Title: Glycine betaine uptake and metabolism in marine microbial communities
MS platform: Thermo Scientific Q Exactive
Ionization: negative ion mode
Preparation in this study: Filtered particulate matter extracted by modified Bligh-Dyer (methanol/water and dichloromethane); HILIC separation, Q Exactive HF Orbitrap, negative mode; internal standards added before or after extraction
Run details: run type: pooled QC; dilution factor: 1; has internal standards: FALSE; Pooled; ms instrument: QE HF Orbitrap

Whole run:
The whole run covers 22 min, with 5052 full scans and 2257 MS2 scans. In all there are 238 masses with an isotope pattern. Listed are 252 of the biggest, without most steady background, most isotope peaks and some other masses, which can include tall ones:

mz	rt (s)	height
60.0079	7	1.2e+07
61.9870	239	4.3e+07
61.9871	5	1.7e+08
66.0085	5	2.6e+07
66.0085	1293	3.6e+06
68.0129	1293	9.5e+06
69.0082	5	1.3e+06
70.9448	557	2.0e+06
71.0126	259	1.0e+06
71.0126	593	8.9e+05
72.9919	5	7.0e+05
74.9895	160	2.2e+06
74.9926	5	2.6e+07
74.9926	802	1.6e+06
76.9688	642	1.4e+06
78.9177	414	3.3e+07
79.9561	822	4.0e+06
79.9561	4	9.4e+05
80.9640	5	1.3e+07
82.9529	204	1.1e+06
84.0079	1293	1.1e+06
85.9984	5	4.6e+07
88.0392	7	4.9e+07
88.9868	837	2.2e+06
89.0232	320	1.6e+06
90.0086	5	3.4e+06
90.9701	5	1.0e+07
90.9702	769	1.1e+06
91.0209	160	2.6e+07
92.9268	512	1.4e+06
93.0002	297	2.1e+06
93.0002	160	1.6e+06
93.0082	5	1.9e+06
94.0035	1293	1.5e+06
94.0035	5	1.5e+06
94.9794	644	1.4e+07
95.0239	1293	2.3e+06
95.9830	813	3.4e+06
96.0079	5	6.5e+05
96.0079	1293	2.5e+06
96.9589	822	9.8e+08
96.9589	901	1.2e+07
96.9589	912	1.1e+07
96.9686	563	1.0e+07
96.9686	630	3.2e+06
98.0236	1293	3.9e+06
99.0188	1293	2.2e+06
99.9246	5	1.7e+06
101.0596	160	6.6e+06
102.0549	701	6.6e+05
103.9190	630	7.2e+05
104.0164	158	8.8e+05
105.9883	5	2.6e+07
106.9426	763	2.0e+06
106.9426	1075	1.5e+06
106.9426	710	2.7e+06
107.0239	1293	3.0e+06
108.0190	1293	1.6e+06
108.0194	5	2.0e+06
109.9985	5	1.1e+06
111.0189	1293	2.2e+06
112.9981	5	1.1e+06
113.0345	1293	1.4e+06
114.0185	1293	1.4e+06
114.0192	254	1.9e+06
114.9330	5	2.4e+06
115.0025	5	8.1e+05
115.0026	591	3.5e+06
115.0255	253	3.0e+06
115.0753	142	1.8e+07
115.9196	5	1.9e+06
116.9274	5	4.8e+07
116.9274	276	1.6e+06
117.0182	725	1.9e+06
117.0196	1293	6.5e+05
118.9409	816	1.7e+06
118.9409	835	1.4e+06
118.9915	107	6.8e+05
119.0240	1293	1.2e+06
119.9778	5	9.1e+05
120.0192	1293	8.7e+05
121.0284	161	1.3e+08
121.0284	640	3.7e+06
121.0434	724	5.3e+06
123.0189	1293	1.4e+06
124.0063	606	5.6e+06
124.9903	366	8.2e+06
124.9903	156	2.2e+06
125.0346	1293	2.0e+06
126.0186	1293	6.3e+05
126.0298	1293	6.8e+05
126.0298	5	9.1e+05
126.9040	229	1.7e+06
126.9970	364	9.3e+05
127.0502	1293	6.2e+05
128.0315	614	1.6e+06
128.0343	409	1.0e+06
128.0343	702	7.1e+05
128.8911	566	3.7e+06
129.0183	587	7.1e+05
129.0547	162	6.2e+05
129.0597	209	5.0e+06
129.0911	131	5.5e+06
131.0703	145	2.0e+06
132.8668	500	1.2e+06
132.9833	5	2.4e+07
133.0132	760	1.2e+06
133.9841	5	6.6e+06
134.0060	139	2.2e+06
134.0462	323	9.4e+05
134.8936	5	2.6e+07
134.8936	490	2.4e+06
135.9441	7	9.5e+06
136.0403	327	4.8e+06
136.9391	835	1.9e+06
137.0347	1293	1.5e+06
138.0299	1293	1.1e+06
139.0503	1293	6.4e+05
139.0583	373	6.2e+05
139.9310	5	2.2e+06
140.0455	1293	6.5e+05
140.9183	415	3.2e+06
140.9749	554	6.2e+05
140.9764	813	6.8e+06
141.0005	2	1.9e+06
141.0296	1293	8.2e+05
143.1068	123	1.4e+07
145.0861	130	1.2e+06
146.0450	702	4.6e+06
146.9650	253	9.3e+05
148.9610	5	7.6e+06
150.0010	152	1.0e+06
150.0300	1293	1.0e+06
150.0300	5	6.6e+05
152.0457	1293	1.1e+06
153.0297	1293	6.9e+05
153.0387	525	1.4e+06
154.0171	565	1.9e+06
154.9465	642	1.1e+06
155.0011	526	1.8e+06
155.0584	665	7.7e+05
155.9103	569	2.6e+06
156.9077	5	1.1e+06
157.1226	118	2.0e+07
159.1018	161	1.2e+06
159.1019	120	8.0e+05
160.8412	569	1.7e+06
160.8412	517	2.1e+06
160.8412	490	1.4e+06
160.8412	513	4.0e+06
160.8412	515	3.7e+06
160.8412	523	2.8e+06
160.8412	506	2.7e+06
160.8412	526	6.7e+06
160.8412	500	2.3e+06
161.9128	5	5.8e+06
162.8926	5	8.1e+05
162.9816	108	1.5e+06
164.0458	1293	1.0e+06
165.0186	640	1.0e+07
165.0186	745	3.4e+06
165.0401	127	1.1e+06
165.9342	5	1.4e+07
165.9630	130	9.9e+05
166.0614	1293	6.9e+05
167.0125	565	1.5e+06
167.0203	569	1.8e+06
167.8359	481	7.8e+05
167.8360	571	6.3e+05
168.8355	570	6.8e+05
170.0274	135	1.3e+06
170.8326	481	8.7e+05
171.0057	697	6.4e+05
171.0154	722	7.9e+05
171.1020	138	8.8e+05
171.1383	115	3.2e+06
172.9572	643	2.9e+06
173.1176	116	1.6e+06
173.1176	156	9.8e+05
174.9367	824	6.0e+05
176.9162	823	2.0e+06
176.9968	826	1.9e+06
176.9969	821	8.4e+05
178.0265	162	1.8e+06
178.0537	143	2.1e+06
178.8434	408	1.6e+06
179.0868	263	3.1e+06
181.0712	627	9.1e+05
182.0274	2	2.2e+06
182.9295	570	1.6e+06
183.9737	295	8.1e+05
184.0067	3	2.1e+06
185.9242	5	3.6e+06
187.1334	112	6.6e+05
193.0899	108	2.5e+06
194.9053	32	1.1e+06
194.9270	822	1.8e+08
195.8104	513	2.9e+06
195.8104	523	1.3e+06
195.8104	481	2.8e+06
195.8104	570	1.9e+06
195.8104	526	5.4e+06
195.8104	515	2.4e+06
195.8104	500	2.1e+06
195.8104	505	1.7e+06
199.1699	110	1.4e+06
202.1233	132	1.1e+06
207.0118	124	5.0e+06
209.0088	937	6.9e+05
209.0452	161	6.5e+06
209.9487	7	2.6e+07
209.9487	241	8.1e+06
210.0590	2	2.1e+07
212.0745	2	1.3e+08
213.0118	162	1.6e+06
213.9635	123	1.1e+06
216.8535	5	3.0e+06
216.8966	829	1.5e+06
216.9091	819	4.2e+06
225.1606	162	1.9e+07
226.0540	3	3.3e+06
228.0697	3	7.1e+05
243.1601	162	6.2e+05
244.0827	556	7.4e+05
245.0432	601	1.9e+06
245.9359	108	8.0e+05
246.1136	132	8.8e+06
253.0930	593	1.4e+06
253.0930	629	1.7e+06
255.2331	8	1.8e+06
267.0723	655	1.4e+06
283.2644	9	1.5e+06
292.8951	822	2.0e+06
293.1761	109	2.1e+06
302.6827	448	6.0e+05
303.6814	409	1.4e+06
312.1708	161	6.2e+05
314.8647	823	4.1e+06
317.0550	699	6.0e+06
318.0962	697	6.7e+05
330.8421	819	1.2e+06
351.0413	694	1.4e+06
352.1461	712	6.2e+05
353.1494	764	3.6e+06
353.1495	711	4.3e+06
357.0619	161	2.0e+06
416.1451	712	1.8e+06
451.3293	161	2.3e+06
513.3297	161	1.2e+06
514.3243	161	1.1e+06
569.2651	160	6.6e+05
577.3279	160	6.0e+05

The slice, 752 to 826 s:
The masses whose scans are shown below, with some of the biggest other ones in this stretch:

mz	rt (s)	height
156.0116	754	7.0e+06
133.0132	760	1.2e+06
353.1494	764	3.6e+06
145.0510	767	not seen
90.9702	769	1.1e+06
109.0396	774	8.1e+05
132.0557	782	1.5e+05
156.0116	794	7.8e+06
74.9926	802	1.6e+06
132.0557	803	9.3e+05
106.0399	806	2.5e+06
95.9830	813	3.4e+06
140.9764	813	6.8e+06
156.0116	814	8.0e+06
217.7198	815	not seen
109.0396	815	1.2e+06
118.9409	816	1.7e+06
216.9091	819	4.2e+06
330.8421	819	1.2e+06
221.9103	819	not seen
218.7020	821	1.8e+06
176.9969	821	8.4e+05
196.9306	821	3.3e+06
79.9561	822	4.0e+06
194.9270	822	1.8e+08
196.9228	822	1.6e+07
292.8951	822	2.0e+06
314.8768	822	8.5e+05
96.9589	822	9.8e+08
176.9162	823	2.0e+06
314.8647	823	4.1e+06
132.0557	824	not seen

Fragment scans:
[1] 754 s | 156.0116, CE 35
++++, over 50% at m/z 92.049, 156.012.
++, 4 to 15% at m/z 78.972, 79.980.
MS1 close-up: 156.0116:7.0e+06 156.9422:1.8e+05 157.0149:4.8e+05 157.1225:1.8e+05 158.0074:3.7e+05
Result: Best formula C6H7NO2S as [M-H]-; not identified further.
Peak assignments: 92.049: C6H6N- (O2S lost); 156.012: C6H6NO2S- (precursor)

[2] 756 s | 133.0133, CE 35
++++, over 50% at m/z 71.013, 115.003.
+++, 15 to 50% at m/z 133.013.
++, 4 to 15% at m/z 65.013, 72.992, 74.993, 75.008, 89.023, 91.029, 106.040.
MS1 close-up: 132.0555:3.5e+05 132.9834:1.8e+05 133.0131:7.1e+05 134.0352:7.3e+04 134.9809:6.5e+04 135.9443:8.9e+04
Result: Tentative composition C4H5O5-. The call may need more than this one scan.
Peak assignments: 71.013: C3H3O2- (CH2O3 lost); 72.992: C2HO3- (C2H4O2 lost); 75.008: C2H3O3- (C2H2O2 lost); 89.023: C3H5O3- (CO2 lost); 115.003: C4H3O4- (H2O lost); 133.013: C4H5O5- (precursor)

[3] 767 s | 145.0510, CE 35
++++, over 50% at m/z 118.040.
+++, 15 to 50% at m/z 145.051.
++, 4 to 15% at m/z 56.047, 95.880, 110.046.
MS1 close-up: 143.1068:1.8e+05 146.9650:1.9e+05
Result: Ion C7H5N4-, likely [M-H]- of C7H6N4; structure open.
Peak assignments: 118.040: C6H4N3- (HCN lost); 145.051: C7H5N4- (precursor)

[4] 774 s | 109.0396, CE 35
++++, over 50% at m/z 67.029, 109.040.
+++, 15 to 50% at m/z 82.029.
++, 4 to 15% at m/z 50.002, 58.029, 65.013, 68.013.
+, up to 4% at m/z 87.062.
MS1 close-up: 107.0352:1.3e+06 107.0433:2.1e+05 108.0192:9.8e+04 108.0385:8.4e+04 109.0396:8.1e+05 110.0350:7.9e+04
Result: Neutral losses: HCN to 82.029, C2H2O to 67.029.

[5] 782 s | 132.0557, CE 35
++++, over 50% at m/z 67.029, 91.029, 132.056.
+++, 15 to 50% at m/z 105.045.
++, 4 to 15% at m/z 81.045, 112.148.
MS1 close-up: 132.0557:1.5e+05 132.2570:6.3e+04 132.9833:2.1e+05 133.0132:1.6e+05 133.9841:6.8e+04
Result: Ion C7H6N3-, likely [M-H]- of C7H7N3; structure open.
Peak assignments: 67.029: C3H3N2- (C4H3N lost); 91.029: C5H3N2- (C2H3N lost); 105.045: C6H5N2- (HCN lost); 132.056: C7H6N3- (precursor)
Structure candidates for C7H7N3 [M-H]-, most likely first: imidazo[1,2-a]pyridin-5-amine, Nc1cccc2nccn12 9%; 1-(1H-pyrrol-2-yl)imidazole, c1c[nH]c(-n2ccnc2)c1 8%; 1-(1H-pyrrol-3-yl)imidazole, c1cn(-c2cc[nH]c2)cn1 3%; other 80%

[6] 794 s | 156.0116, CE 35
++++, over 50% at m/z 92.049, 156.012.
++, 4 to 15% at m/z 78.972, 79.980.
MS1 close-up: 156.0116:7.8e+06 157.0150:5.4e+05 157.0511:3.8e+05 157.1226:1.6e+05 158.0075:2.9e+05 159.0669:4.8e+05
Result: Best formula C6H7NO2S as [M-H]-; not identified further.
Peak assignments: 92.049: C6H6N- (O2S lost); 156.012: C6H6NO2S- (precursor)

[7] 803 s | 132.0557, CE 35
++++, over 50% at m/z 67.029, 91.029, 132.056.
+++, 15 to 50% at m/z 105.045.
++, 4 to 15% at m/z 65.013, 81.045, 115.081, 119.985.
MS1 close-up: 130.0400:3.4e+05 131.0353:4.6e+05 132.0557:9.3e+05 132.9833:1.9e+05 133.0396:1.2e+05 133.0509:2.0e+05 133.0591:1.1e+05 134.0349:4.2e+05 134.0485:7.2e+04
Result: Ranked ion formulas (unconfirmed): C7H6N3-, score 0.84. Top candidate: [M-H]- of C7H7N3. If C7H6N3-: fragment formulas: 105.045 C6H5N2-, 91.029 C5H3N2-, 67.029 C3H3N2-, 65.013 C3HN2-. Neutral losses: HCN to 105.045.

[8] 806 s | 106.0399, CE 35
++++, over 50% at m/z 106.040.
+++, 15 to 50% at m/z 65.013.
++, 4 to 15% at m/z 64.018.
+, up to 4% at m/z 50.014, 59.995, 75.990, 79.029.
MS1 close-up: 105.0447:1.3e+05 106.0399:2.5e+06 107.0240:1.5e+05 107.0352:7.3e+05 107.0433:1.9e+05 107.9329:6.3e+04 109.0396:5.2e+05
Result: Unassigned.

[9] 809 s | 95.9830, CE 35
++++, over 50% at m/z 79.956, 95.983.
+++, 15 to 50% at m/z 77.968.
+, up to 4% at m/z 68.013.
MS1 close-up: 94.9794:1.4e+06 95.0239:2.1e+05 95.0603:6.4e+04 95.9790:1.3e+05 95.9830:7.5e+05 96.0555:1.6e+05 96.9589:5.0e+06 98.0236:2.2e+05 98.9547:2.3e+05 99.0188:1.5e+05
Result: Likely inorganic or metal-containing ion.

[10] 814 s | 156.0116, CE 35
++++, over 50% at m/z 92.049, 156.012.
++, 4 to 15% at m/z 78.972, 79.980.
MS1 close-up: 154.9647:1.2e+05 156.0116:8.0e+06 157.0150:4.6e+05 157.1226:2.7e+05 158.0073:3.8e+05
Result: Best formula C6H7NO2S as [M-H]-; not identified further.
Peak assignments: 92.049: C6H6N- (O2S lost); 156.012: C6H6NO2S- (precursor)

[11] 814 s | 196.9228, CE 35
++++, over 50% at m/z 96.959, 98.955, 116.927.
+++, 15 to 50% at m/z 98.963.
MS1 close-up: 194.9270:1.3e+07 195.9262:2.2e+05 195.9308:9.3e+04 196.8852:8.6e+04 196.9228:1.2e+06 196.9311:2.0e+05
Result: Likely inorganic or metal-containing ion.

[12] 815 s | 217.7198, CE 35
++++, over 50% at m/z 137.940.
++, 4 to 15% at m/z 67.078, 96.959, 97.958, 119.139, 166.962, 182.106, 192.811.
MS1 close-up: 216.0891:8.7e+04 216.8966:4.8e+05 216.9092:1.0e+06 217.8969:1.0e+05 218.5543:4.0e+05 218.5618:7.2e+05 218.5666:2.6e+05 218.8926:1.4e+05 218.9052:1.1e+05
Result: Likely inorganic or metal-containing ion.

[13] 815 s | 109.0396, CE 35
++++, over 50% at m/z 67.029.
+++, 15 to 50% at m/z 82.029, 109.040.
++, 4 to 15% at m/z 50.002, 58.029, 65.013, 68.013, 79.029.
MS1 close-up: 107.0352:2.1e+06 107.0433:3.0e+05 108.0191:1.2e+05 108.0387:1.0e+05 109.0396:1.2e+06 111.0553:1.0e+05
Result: Neutral losses: HCN to 82.029, C2H2O to 67.029.

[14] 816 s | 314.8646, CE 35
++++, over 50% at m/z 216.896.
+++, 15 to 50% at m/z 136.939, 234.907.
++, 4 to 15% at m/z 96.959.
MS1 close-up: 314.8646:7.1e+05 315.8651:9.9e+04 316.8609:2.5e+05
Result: Likely inorganic or metal-containing ion.

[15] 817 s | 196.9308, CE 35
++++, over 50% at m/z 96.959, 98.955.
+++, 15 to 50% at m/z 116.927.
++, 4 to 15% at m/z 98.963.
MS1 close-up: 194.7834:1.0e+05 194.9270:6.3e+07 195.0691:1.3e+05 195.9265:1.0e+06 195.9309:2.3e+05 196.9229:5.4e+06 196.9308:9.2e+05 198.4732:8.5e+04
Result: Likely inorganic or metal-containing ion. The spectrum may be mixed.

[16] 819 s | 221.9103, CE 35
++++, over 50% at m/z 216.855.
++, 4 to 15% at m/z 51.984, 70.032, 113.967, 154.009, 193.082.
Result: Likely inorganic or metal-containing ion.

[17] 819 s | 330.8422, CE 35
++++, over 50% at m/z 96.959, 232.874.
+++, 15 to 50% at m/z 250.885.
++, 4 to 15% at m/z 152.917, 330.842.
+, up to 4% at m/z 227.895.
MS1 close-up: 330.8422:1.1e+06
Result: Likely inorganic or metal-containing ion.

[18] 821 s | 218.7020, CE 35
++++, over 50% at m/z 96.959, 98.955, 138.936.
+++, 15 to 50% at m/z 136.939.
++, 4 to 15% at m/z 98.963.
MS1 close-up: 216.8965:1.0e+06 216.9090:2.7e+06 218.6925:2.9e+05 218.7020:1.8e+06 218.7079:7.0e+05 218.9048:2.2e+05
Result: Likely inorganic or metal-containing ion.

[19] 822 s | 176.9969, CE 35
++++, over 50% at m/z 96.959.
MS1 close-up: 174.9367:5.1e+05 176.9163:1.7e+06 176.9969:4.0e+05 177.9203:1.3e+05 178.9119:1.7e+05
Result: Ion C4H5N2O4S-, likely [M-H]- of C4H6N2O4S; structure open. The spectrum may be mixed.
Peak assignments: 96.959: HO4S- (C4H4N2 lost)
Structure candidates for C4H6N2O4S [M-H]-, most likely first: O=S(=O)(O)OCc1cnc[nH]1 (in silico) 22%; other 78%

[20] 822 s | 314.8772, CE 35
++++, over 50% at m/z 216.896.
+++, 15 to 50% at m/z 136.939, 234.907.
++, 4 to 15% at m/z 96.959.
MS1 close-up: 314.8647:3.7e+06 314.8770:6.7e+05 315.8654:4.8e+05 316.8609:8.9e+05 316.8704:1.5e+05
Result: Likely inorganic or metal-containing ion. The spectrum may be mixed.

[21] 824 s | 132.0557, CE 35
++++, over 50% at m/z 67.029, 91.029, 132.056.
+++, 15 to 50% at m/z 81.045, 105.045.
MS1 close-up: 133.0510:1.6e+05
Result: Ion C7H6N3-, likely [M-H]- of C7H7N3; structure open.
Peak assignments: 67.029: C3H3N2- (C4H3N lost); 91.029: C5H3N2- (C2H3N lost); 105.045: C6H5N2- (HCN lost); 132.056: C7H6N3- (precursor)
Structure candidates for C7H7N3 [M-H]-, most likely first: imidazo[1,2-a]pyridin-5-amine, Nc1cccc2nccn12 9%; 1-(1H-pyrrol-2-yl)imidazole, c1c[nH]c(-n2ccnc2)c1 8%; 1-(1H-pyrrol-3-yl)imidazole, c1cn(-c2cc[nH]c2)cn1 3%; other 80%

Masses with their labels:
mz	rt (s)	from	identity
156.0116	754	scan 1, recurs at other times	probably C6H7NO2S [M-H]- (perhaps background, or a peak's tail)
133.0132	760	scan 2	tentatively C4H5O5-
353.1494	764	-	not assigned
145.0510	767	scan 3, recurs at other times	probably C7H6N4 [M-H]- (not in the survey scan, so doubtful) (perhaps background, or a peak's tail)
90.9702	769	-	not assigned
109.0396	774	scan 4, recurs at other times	not assigned (perhaps background, or a peak's tail)
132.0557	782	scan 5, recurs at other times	probably C7H7N3 [M-H]- (perhaps background, or a peak's tail)
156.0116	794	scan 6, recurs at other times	probably C6H7NO2S [M-H]- (perhaps background, or a peak's tail)
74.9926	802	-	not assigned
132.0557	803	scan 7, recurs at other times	not assigned (perhaps background, or a peak's tail)
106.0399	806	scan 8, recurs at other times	not assigned (perhaps background, or a peak's tail)
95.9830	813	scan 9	probably an inorganic or metal-containing ion
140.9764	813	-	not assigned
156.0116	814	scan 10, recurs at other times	probably C6H7NO2S [M-H]- (perhaps background, or a peak's tail)
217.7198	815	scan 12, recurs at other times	probably an inorganic or metal-containing ion (not in the survey scan, so doubtful) (perhaps background, or a peak's tail)
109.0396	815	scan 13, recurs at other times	not assigned (perhaps background, or a peak's tail)
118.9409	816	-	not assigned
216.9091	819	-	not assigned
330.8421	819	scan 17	probably an inorganic or metal-containing ion
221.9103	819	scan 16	probably an inorganic or metal-containing ion (not in the survey scan, so doubtful)
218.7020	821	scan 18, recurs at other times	probably an inorganic or metal-containing ion (perhaps background, or a peak's tail)
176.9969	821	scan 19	probably C4H6N2O4S [M-H]- (the spectrum may be mixed)
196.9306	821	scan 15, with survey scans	probably an isotope peak of 194.9270
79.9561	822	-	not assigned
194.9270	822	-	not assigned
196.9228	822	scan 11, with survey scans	probably an isotope peak of 194.9270
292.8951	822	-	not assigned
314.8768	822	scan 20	probably an inorganic or metal-containing ion
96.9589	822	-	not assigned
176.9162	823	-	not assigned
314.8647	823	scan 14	probably an inorganic or metal-containing ion
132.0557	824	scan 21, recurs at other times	probably C7H7N3 [M-H]- (not in the survey scan, so doubtful) (perhaps background, or a peak's tail)